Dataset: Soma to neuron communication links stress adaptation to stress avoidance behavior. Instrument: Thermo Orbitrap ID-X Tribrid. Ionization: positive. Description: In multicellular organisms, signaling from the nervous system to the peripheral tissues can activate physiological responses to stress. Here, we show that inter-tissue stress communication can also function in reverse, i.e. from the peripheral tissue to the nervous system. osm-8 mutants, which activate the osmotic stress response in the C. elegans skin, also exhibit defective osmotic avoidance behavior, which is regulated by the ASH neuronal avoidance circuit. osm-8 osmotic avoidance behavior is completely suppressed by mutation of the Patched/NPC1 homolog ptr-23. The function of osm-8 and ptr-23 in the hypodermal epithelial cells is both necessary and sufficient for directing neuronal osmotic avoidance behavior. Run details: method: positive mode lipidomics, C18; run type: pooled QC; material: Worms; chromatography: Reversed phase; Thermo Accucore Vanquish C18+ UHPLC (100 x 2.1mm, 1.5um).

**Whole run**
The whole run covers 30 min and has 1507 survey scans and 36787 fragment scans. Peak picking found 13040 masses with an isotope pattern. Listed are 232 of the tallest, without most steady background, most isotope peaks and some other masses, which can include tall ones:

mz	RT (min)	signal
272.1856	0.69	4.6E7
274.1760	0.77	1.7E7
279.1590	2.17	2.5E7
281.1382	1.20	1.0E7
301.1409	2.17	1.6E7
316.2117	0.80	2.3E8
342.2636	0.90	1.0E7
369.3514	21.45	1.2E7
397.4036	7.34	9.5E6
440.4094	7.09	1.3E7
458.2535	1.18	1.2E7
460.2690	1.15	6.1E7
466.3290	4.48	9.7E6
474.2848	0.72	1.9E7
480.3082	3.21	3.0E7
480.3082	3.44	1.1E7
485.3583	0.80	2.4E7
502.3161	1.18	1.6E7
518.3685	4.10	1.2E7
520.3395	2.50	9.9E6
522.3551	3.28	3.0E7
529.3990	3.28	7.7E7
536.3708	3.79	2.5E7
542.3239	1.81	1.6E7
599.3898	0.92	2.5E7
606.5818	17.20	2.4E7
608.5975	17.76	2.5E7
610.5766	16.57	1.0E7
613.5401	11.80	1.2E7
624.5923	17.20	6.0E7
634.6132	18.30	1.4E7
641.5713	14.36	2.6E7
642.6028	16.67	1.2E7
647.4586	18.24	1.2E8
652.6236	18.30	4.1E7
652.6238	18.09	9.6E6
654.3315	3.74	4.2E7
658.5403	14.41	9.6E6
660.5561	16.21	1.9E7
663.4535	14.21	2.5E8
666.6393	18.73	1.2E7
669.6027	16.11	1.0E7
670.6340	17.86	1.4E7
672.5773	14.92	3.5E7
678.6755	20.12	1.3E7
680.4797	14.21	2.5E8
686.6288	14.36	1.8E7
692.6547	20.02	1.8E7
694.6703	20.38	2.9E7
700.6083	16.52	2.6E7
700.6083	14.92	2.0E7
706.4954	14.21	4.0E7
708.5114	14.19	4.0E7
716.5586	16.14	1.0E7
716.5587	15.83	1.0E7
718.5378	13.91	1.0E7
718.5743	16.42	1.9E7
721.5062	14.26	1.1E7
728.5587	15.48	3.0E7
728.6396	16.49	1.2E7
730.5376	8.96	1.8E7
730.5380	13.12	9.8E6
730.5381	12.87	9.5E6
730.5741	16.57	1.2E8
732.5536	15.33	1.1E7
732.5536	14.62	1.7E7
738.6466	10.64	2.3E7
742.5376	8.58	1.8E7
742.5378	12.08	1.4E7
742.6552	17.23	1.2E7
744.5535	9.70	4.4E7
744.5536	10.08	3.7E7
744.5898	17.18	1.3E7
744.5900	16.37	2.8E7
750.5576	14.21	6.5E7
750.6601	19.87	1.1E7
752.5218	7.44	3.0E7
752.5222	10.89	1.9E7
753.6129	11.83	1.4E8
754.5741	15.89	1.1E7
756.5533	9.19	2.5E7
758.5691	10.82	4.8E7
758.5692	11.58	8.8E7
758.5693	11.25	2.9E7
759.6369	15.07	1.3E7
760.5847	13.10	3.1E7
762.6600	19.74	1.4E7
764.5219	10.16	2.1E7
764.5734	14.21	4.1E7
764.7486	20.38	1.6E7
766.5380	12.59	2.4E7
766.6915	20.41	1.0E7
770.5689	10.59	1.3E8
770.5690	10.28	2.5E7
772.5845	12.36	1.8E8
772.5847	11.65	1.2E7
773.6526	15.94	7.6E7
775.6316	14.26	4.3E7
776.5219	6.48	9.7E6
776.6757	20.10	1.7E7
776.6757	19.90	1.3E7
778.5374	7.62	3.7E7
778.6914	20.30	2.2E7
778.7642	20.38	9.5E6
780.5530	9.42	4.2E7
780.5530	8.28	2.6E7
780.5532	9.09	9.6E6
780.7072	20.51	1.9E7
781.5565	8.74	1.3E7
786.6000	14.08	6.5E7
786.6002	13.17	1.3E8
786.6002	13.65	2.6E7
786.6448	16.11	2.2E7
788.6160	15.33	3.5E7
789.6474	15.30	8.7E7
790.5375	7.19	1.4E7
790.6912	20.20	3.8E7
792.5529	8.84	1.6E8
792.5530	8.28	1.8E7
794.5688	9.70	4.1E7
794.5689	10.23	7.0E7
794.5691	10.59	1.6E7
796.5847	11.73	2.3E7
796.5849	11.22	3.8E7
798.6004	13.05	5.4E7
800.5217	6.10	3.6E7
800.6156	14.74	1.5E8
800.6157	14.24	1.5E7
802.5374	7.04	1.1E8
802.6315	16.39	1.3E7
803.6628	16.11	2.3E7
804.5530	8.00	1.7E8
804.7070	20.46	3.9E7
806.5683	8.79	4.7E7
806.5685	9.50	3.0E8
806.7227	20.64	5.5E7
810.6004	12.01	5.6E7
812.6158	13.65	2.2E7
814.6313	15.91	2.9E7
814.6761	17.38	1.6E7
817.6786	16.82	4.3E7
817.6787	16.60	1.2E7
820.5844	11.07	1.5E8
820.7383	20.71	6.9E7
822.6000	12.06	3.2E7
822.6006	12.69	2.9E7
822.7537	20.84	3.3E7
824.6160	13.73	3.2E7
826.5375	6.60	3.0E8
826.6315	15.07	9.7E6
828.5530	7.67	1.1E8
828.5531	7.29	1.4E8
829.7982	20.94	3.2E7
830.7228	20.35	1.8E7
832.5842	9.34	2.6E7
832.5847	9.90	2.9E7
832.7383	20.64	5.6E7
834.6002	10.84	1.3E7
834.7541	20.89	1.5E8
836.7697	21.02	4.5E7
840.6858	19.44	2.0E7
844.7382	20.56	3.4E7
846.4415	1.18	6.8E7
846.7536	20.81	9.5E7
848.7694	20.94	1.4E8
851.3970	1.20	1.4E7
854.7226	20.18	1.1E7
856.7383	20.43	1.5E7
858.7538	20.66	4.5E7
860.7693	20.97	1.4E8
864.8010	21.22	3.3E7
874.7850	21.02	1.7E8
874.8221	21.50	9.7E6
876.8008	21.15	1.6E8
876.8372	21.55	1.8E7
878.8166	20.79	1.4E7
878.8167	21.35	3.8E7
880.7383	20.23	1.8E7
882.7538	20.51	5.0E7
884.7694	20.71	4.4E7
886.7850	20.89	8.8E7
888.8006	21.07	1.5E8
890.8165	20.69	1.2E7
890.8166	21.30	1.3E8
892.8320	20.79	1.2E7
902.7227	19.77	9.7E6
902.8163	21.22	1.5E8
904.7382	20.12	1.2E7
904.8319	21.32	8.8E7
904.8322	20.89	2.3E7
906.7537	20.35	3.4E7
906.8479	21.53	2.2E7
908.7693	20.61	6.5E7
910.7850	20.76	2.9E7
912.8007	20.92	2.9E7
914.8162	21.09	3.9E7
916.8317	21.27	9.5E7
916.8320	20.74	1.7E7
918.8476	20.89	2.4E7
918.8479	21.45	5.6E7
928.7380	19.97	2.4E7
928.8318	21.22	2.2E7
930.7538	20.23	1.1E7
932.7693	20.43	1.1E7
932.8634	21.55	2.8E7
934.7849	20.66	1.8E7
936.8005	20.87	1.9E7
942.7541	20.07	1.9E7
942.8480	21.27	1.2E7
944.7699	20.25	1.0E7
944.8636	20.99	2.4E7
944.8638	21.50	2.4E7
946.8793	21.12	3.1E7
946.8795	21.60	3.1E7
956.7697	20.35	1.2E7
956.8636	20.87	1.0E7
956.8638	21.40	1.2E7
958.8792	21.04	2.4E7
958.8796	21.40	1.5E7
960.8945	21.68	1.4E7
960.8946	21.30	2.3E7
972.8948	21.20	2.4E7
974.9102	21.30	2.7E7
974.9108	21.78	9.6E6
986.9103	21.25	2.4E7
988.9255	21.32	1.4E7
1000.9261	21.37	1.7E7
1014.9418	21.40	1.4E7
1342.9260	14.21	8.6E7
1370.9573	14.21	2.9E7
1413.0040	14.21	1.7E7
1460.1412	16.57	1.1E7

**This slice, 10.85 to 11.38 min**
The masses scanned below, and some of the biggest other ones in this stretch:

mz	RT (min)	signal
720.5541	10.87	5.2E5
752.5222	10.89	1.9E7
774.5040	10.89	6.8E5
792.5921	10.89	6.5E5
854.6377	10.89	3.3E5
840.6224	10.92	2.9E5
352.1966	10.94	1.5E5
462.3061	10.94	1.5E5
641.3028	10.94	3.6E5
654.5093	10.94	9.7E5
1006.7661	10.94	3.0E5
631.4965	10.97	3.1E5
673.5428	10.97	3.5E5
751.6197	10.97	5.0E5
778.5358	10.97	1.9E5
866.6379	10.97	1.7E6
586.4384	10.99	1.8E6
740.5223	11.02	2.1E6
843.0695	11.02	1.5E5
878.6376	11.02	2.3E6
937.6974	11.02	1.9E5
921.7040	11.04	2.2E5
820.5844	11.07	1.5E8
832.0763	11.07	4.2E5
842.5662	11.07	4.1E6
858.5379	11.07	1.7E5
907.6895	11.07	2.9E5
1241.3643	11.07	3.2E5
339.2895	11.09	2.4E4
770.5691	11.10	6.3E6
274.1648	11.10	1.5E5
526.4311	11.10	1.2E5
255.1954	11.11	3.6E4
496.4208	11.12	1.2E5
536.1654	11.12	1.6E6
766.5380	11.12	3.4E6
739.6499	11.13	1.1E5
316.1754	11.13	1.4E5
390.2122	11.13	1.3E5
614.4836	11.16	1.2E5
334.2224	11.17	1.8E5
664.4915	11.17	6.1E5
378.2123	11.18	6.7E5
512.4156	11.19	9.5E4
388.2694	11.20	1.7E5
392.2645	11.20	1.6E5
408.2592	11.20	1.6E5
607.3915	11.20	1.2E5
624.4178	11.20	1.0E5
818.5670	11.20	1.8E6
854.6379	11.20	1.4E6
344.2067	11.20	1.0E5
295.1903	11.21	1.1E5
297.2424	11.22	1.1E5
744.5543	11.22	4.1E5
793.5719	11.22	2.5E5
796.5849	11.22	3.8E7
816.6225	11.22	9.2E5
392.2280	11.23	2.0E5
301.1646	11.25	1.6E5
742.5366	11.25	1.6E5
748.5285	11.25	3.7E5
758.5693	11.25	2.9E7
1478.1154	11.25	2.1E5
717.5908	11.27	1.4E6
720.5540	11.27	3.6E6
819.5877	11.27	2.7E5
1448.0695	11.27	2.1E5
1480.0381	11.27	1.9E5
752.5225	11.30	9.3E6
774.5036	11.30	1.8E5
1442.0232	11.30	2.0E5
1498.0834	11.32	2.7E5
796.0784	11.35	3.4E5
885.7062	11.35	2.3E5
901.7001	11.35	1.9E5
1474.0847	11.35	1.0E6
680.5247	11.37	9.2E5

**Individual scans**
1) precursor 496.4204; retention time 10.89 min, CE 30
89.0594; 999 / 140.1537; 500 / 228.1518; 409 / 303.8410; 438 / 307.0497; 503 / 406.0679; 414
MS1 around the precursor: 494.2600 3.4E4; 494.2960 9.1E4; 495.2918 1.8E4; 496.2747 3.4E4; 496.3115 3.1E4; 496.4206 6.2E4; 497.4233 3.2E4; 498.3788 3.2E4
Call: The ion is C26H58NO7+. This scan alone may not settle the call. Much of the strong signal is not assigned to this ion. The spectrum may be mixed.

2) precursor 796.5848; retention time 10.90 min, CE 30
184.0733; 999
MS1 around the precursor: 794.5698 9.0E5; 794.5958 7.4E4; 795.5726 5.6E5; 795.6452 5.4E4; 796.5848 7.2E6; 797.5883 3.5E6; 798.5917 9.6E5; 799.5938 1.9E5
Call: Tentative composition C45H83NO8P+.
Peak formulas, by exact mass:
- 184.0733 C5H15NO4P+

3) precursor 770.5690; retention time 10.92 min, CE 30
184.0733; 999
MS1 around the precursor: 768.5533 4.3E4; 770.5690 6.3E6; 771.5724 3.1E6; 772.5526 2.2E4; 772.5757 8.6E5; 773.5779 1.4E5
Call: Ion C43H81NO8P+, likely [M+H]+ of C43H80NO8P; structure open. Confidence 0.98.
Peak formulas, by exact mass:
- 184.0733 C5H15NO4P+

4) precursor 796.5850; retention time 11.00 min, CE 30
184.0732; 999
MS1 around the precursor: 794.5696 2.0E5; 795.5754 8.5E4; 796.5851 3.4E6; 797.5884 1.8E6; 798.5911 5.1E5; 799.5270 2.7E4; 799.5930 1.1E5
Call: Tentative composition C45H83NO8P+.
Peak formulas, by exact mass:
- 184.0732 C5H15NO4P+

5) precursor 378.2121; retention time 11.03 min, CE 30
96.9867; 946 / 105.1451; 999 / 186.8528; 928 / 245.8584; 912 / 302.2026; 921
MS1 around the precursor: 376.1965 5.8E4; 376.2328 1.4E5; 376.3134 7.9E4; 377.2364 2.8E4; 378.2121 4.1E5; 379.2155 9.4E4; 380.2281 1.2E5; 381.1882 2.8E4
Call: Tentative composition C17H32NO8+. This scan alone may not settle the call. Much of the strong signal is not assigned to this ion.

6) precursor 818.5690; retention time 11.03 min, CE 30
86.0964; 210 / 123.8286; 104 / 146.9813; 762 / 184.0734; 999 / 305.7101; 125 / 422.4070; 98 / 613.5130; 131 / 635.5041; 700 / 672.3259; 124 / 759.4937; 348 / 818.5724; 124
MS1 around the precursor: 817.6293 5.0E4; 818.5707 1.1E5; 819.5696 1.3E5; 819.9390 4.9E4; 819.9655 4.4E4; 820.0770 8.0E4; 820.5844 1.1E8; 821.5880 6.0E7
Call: Precursor loses C3H9N to 759.4937. Fragments with one fitting formula: 86.0964 C5H12N+.

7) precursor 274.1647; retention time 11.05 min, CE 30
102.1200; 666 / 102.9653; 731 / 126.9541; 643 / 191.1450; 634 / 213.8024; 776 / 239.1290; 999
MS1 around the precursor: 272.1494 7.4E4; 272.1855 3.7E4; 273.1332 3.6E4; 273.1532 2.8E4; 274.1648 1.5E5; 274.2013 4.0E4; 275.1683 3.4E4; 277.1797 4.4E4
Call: The ion is C13H24NO5+. This scan alone may not settle the call. Much of the strong signal is not assigned to this ion.

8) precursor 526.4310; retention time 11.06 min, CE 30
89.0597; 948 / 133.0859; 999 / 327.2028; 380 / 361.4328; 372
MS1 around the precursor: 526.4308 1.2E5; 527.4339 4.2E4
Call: Tentative composition C27H60NO8+. Confidence 0.62.

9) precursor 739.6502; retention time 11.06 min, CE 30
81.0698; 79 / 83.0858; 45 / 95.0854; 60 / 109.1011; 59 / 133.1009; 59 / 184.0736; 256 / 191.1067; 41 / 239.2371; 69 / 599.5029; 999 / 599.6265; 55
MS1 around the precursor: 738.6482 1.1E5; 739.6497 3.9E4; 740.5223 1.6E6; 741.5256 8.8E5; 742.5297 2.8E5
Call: Fragments with one fitting formula: 133.1009 C10H13+, 109.1011 C8H13+, 95.0854 C7H11+, 81.0698 C6H9+.

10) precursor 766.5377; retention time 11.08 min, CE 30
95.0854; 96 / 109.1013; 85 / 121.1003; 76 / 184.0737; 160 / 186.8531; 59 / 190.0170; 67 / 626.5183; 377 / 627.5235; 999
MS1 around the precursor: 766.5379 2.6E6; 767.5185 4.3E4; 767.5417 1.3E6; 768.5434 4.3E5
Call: Ion C43H77NO8P+, likely [M+H]+ of C43H76NO8P; structure open. Confidence 0.89.
Peak formulas, by exact mass:
- 95.0854 C7H11+
- 109.1013 C8H13+
- 121.1003 C9H13+
- 184.0737 C5H15NO4P+

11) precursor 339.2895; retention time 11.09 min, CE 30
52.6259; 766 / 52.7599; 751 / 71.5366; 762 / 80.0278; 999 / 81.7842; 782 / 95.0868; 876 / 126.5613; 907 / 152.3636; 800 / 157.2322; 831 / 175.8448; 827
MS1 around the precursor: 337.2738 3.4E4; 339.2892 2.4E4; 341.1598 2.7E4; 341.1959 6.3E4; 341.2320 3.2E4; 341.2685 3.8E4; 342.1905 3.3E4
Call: Tentative composition C21H39O3+. May be an in-source fragment. Much of the strong signal is not assigned to this ion.

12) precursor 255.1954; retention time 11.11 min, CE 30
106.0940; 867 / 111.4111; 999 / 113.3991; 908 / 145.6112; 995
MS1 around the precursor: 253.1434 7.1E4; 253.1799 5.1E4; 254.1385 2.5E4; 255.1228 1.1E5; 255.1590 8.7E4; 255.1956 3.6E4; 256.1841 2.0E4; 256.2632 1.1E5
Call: Tentative composition C15H27O3+. This scan alone may not settle the call. Much of the strong signal is not assigned to this ion. The spectrum may be mixed.

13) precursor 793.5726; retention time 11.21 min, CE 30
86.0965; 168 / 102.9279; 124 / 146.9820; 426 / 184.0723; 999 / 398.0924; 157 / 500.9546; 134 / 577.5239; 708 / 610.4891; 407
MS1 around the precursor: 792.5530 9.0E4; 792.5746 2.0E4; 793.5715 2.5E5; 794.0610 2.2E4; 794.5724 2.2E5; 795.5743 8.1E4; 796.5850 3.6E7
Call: Tentative composition C41H82N2O10P+. This scan alone may not settle the call.

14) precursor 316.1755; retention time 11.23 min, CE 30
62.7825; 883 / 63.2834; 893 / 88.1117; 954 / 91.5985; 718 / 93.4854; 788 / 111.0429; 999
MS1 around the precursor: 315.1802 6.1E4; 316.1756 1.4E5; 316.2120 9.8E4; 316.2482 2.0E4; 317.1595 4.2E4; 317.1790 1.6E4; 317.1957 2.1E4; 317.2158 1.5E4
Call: Tentative composition C15H26NO6+. Another ion of the same compound would help confirm this. Much of the strong signal is not assigned to this ion. The spectrum may be mixed.

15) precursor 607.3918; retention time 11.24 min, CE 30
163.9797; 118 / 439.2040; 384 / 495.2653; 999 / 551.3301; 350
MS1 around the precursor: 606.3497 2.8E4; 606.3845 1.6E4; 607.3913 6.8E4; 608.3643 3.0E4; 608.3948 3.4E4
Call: Tentative composition C38H56O4P+. Confidence 0.70.
Ranked candidates for C38H55O4P [M+H]+:
- CC(C)(C)c1ccc(OP(=O)(Oc2ccc(C(C)(C)C)cc2C(C)(C)C)Oc2ccc(C(C)(C)C)cc2C(C)(C)C)cc1 (in silico) (0.15)
- something else (0.85)
Peak formulas, by exact mass:
- 495.2653 C30H40O4P+

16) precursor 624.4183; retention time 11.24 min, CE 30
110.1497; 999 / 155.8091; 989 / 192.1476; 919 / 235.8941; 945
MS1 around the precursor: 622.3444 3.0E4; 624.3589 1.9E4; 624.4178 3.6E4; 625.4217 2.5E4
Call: Tentative composition C38H59NO4P+. Another ion of the same compound would help confirm this. Much of the strong signal is not assigned to this ion.

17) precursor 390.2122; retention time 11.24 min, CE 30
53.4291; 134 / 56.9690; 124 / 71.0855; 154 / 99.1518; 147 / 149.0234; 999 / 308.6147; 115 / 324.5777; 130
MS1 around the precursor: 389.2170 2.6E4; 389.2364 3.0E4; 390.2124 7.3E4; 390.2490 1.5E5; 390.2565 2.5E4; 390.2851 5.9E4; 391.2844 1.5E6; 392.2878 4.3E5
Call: Tentative composition C18H32NO8+. This scan alone may not settle the call. Confidence 0.78. The spectrum may be mixed.
Peak formulas, by exact mass:
- 71.0855 C5H11+
- 149.0234 C8H5O3+

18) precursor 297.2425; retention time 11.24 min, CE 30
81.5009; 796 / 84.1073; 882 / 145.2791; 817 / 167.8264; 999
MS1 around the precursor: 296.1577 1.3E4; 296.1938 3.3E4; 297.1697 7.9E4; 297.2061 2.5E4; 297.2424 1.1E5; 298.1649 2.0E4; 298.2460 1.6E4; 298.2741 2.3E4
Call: Tentative composition C18H33O3+. This scan alone may not settle the call. Much of the strong signal is not assigned to this ion.

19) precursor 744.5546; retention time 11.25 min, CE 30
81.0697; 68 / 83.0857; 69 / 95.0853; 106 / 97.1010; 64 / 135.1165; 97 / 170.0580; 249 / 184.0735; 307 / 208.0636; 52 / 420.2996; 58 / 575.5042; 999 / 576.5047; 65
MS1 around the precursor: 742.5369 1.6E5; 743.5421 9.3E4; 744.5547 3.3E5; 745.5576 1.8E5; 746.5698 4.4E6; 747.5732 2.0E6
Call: Ion C41H79NO8P+, likely [M+H]+ of C41H78NO8P; structure open. Confidence 0.98.
Ranked candidates for C41H78NO8P [M+H]+:
- CCCCCC=CCC=CCCCCCCCC(=O)OC(COC(=O)CCCCCCCCCCCCCCC)COP(=O)(O)OCCN(C)C (0.19)
- CCCCCC=CCC=CCCCCCCCC(=O)OCC(COP(=O)(O)OCCN(C)C)OC(=O)CCCCCCCCCCCCCCC (0.18)
- CCCCC=CCCCCCCCC(=O)OCC(COP(=O)(O)OCCN(C)C)OC(=O)CCCCCCCCCC=CCCCCCCCC (0.05)
- something else (0.58)
Peak formulas, by exact mass:
- 81.0697 C6H9+
- 83.0857 C6H11+
- 95.0853 C7H11+
- 97.1010 C7H13+
- 135.1165 C10H15+
- 170.0580 C4H13NO4P+
- 184.0735 C5H15NO4P+

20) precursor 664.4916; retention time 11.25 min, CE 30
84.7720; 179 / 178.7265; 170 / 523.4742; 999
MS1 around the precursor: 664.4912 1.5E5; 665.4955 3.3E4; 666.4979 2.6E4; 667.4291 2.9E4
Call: The ion is C35H71NO8P+. This scan alone may not settle the call.

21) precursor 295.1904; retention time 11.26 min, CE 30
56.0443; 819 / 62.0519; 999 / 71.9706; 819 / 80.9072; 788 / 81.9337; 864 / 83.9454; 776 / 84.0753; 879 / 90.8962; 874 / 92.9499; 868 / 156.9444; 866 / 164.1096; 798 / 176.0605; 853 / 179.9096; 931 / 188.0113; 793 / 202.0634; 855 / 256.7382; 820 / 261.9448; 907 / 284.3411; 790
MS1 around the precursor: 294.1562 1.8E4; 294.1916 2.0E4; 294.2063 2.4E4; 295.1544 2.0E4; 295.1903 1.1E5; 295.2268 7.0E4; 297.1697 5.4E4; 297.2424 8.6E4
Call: Tentative composition C17H27O4+. This scan alone may not settle the call. Much of the strong signal is not assigned to this ion.

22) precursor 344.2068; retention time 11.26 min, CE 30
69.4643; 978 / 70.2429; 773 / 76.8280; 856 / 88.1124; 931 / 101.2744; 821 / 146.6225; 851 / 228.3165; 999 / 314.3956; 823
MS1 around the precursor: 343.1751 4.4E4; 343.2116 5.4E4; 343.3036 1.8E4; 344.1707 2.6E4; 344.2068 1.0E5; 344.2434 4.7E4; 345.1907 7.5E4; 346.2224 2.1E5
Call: Tentative composition C17H30NO6+. Another ion of the same compound would help confirm this. Much of the strong signal is not assigned to this ion.

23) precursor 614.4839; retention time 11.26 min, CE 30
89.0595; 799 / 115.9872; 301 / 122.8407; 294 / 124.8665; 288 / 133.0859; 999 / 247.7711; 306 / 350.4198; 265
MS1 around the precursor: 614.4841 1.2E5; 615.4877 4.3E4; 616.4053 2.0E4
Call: Tentative composition C31H68NO10+. Confidence 0.69.
Ranked candidates for C31H64O10 [M+NH4]+:
- CCCCCCCCCCCCCOCCOCCOCCOCCOCCOCCOCCOCCOCCO (0.22)
- something else (0.78)
Peak formulas, by exact mass:
- 89.0595 C4H9O2+
- 133.0859 C6H13O3+

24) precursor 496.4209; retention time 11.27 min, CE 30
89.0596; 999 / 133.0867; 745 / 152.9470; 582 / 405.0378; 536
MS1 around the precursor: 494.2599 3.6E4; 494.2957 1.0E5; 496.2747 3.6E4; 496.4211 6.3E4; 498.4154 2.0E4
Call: Tentative composition C26H58NO7+. This scan alone may not settle the call.

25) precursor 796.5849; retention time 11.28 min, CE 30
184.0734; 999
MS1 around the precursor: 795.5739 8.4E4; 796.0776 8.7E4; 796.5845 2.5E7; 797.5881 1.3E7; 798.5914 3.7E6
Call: Tentative composition C45H83NO8P+.
Peak formulas, by exact mass:
- 184.0734 C5H15NO4P+

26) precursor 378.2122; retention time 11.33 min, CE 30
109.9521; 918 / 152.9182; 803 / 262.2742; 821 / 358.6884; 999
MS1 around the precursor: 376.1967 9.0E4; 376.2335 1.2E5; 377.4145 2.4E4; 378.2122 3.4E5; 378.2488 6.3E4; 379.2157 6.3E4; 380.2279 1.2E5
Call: Tentative composition C17H32NO8+. This scan alone may not settle the call. Much of the strong signal is not assigned to this ion.

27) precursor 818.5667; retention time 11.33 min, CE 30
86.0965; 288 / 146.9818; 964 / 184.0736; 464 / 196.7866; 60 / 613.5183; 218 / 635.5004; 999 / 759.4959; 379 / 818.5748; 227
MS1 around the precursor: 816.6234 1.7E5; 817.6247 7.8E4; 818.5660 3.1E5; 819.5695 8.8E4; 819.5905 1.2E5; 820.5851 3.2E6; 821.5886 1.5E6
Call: Tentative composition C45H82NNaO8P+. Confidence 0.61. Likely class: Glycerophospholipids.
Peak formulas, by exact mass:
- 86.0965 C5H12N+
- 146.9818 C2H5NaO4P+
- 613.5183 C40H69O4+
- 818.5748 precursor

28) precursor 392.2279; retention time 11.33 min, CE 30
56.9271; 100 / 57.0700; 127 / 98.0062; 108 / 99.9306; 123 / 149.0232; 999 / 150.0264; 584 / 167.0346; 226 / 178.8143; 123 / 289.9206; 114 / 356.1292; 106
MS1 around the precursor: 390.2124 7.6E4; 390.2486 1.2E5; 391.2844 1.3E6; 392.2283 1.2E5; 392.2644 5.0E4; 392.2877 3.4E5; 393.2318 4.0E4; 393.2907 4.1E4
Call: Tentative composition C18H34NO8+. The call may need more than this one scan. The spectrum may be mixed.

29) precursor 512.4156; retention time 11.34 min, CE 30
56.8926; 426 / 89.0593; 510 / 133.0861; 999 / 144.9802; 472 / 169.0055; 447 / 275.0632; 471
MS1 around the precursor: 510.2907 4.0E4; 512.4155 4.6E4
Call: Tentative composition C26H58NO8+.

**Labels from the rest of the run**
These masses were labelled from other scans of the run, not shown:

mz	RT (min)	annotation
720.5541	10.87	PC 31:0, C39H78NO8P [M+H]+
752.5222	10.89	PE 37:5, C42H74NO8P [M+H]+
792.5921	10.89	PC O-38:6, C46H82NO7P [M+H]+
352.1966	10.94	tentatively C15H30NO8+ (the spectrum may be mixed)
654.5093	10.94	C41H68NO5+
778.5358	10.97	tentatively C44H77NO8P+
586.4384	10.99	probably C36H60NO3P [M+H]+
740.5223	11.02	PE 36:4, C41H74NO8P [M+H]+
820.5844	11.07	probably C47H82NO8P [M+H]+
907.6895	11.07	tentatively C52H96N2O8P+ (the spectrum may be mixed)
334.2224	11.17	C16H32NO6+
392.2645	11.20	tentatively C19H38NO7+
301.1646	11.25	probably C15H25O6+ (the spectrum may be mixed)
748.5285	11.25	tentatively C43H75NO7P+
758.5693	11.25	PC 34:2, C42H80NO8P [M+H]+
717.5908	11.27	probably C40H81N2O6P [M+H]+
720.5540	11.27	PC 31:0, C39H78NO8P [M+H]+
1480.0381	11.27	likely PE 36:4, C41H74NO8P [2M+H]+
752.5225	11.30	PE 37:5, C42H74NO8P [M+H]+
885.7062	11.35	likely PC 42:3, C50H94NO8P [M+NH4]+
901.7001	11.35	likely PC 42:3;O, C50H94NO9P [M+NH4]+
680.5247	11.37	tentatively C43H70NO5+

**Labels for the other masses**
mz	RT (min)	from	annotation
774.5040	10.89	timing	probably [M+Na]+ of the molecule that gives 752.5222 (PE 37:5)
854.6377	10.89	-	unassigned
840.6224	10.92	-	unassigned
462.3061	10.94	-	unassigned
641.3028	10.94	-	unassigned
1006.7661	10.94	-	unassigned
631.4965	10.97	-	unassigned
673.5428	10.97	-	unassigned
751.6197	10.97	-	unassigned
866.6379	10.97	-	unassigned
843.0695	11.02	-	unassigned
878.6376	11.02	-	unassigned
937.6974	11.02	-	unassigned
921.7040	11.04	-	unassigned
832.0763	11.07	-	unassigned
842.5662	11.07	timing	probably [M+Na]+ of the molecule that gives 820.5844 (C47H82NO8P)
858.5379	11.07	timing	probably [M+K]+ of the molecule that gives 820.5844 (C47H82NO8P)
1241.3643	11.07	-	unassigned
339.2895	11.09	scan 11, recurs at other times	tentatively C21H39O3+ (the spectrum may be mixed) (perhaps background, or a peak's tail)
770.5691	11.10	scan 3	probably C43H80NO8P [M+H]+
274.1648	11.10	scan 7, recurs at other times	probably C13H24NO5+ (the spectrum may be mixed) (perhaps background, or a peak's tail)
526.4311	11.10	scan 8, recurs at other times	tentatively C27H60NO8+ (perhaps background, or a peak's tail)
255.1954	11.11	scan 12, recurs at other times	tentatively C15H27O3+ (the spectrum may be mixed) (perhaps background, or a peak's tail)
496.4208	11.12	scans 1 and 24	probably C26H58NO7+ (the spectrum may be mixed)
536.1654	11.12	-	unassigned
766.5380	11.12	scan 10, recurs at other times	probably C43H76NO8P [M+H]+ (perhaps background, or a peak's tail)
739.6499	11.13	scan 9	unassigned
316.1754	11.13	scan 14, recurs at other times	tentatively C15H26NO6+ (the spectrum may be mixed) (perhaps background, or a peak's tail)
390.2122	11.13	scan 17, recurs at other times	tentatively C18H32NO8+ (the spectrum may be mixed) (perhaps background, or a peak's tail)
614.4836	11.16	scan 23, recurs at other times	tentatively C31H68NO10+ (perhaps background, or a peak's tail)
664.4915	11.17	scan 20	probably C35H71NO8P+
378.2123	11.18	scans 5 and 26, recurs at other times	tentatively C17H32NO8+ (the spectrum may be mixed) (perhaps background, or a peak's tail)
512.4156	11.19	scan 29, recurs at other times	tentatively C26H58NO8+ (perhaps background, or a peak's tail)
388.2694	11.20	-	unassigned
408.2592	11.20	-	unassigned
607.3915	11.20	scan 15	tentatively C38H56O4P+
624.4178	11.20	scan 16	tentatively C38H59NO4P+ (the spectrum may be mixed)
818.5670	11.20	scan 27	tentatively C45H82NNaO8P+
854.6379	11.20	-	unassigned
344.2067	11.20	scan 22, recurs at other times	tentatively C17H30NO6+ (the spectrum may be mixed) (perhaps background, or a peak's tail)
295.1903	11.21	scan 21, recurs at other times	tentatively C17H27O4+ (the spectrum may be mixed) (perhaps background, or a peak's tail)
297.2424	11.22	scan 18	tentatively C18H33O3+ (the spectrum may be mixed)
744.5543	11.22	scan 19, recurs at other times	probably C41H78NO8P [M+H]+ (perhaps background, or a peak's tail)
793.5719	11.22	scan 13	tentatively C41H82N2O10P+
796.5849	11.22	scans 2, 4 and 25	tentatively C45H83NO8P+
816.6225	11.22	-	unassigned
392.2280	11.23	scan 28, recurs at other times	tentatively C18H34NO8+ (the spectrum may be mixed) (perhaps background, or a peak's tail)
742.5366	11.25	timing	probably [M+Na]+ of the molecule that gives 720.5540 (PC 31:0)
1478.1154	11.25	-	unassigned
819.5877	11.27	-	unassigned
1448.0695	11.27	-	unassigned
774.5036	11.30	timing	probably [M+Na]+ of the molecule that gives 752.5225 (PE 37:5)
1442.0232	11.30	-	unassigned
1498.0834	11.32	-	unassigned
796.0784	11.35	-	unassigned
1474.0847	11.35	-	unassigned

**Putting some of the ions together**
- At 10.89 min, 2 masses probably come from one molecule, PE 37:5 (C42H74NO8P): 752.5222 [M+H]+ and 774.5040 [M+Na]+.
- At 11.07 min, 3 masses probably come from one molecule, C47H82NO8P: 820.5844 [M+H]+, 842.5662 [M+Na]+ and 858.5379 [M+K]+.
- At 11.27 min, 2 masses probably come from one molecule, PC 31:0 (C39H78NO8P): 720.5540 [M+H]+ and 742.5366 [M+Na]+.
- At 11.30 min, 2 masses probably come from one molecule, PE 37:5 (C42H74NO8P): 752.5225 [M+H]+ and 774.5036 [M+Na]+.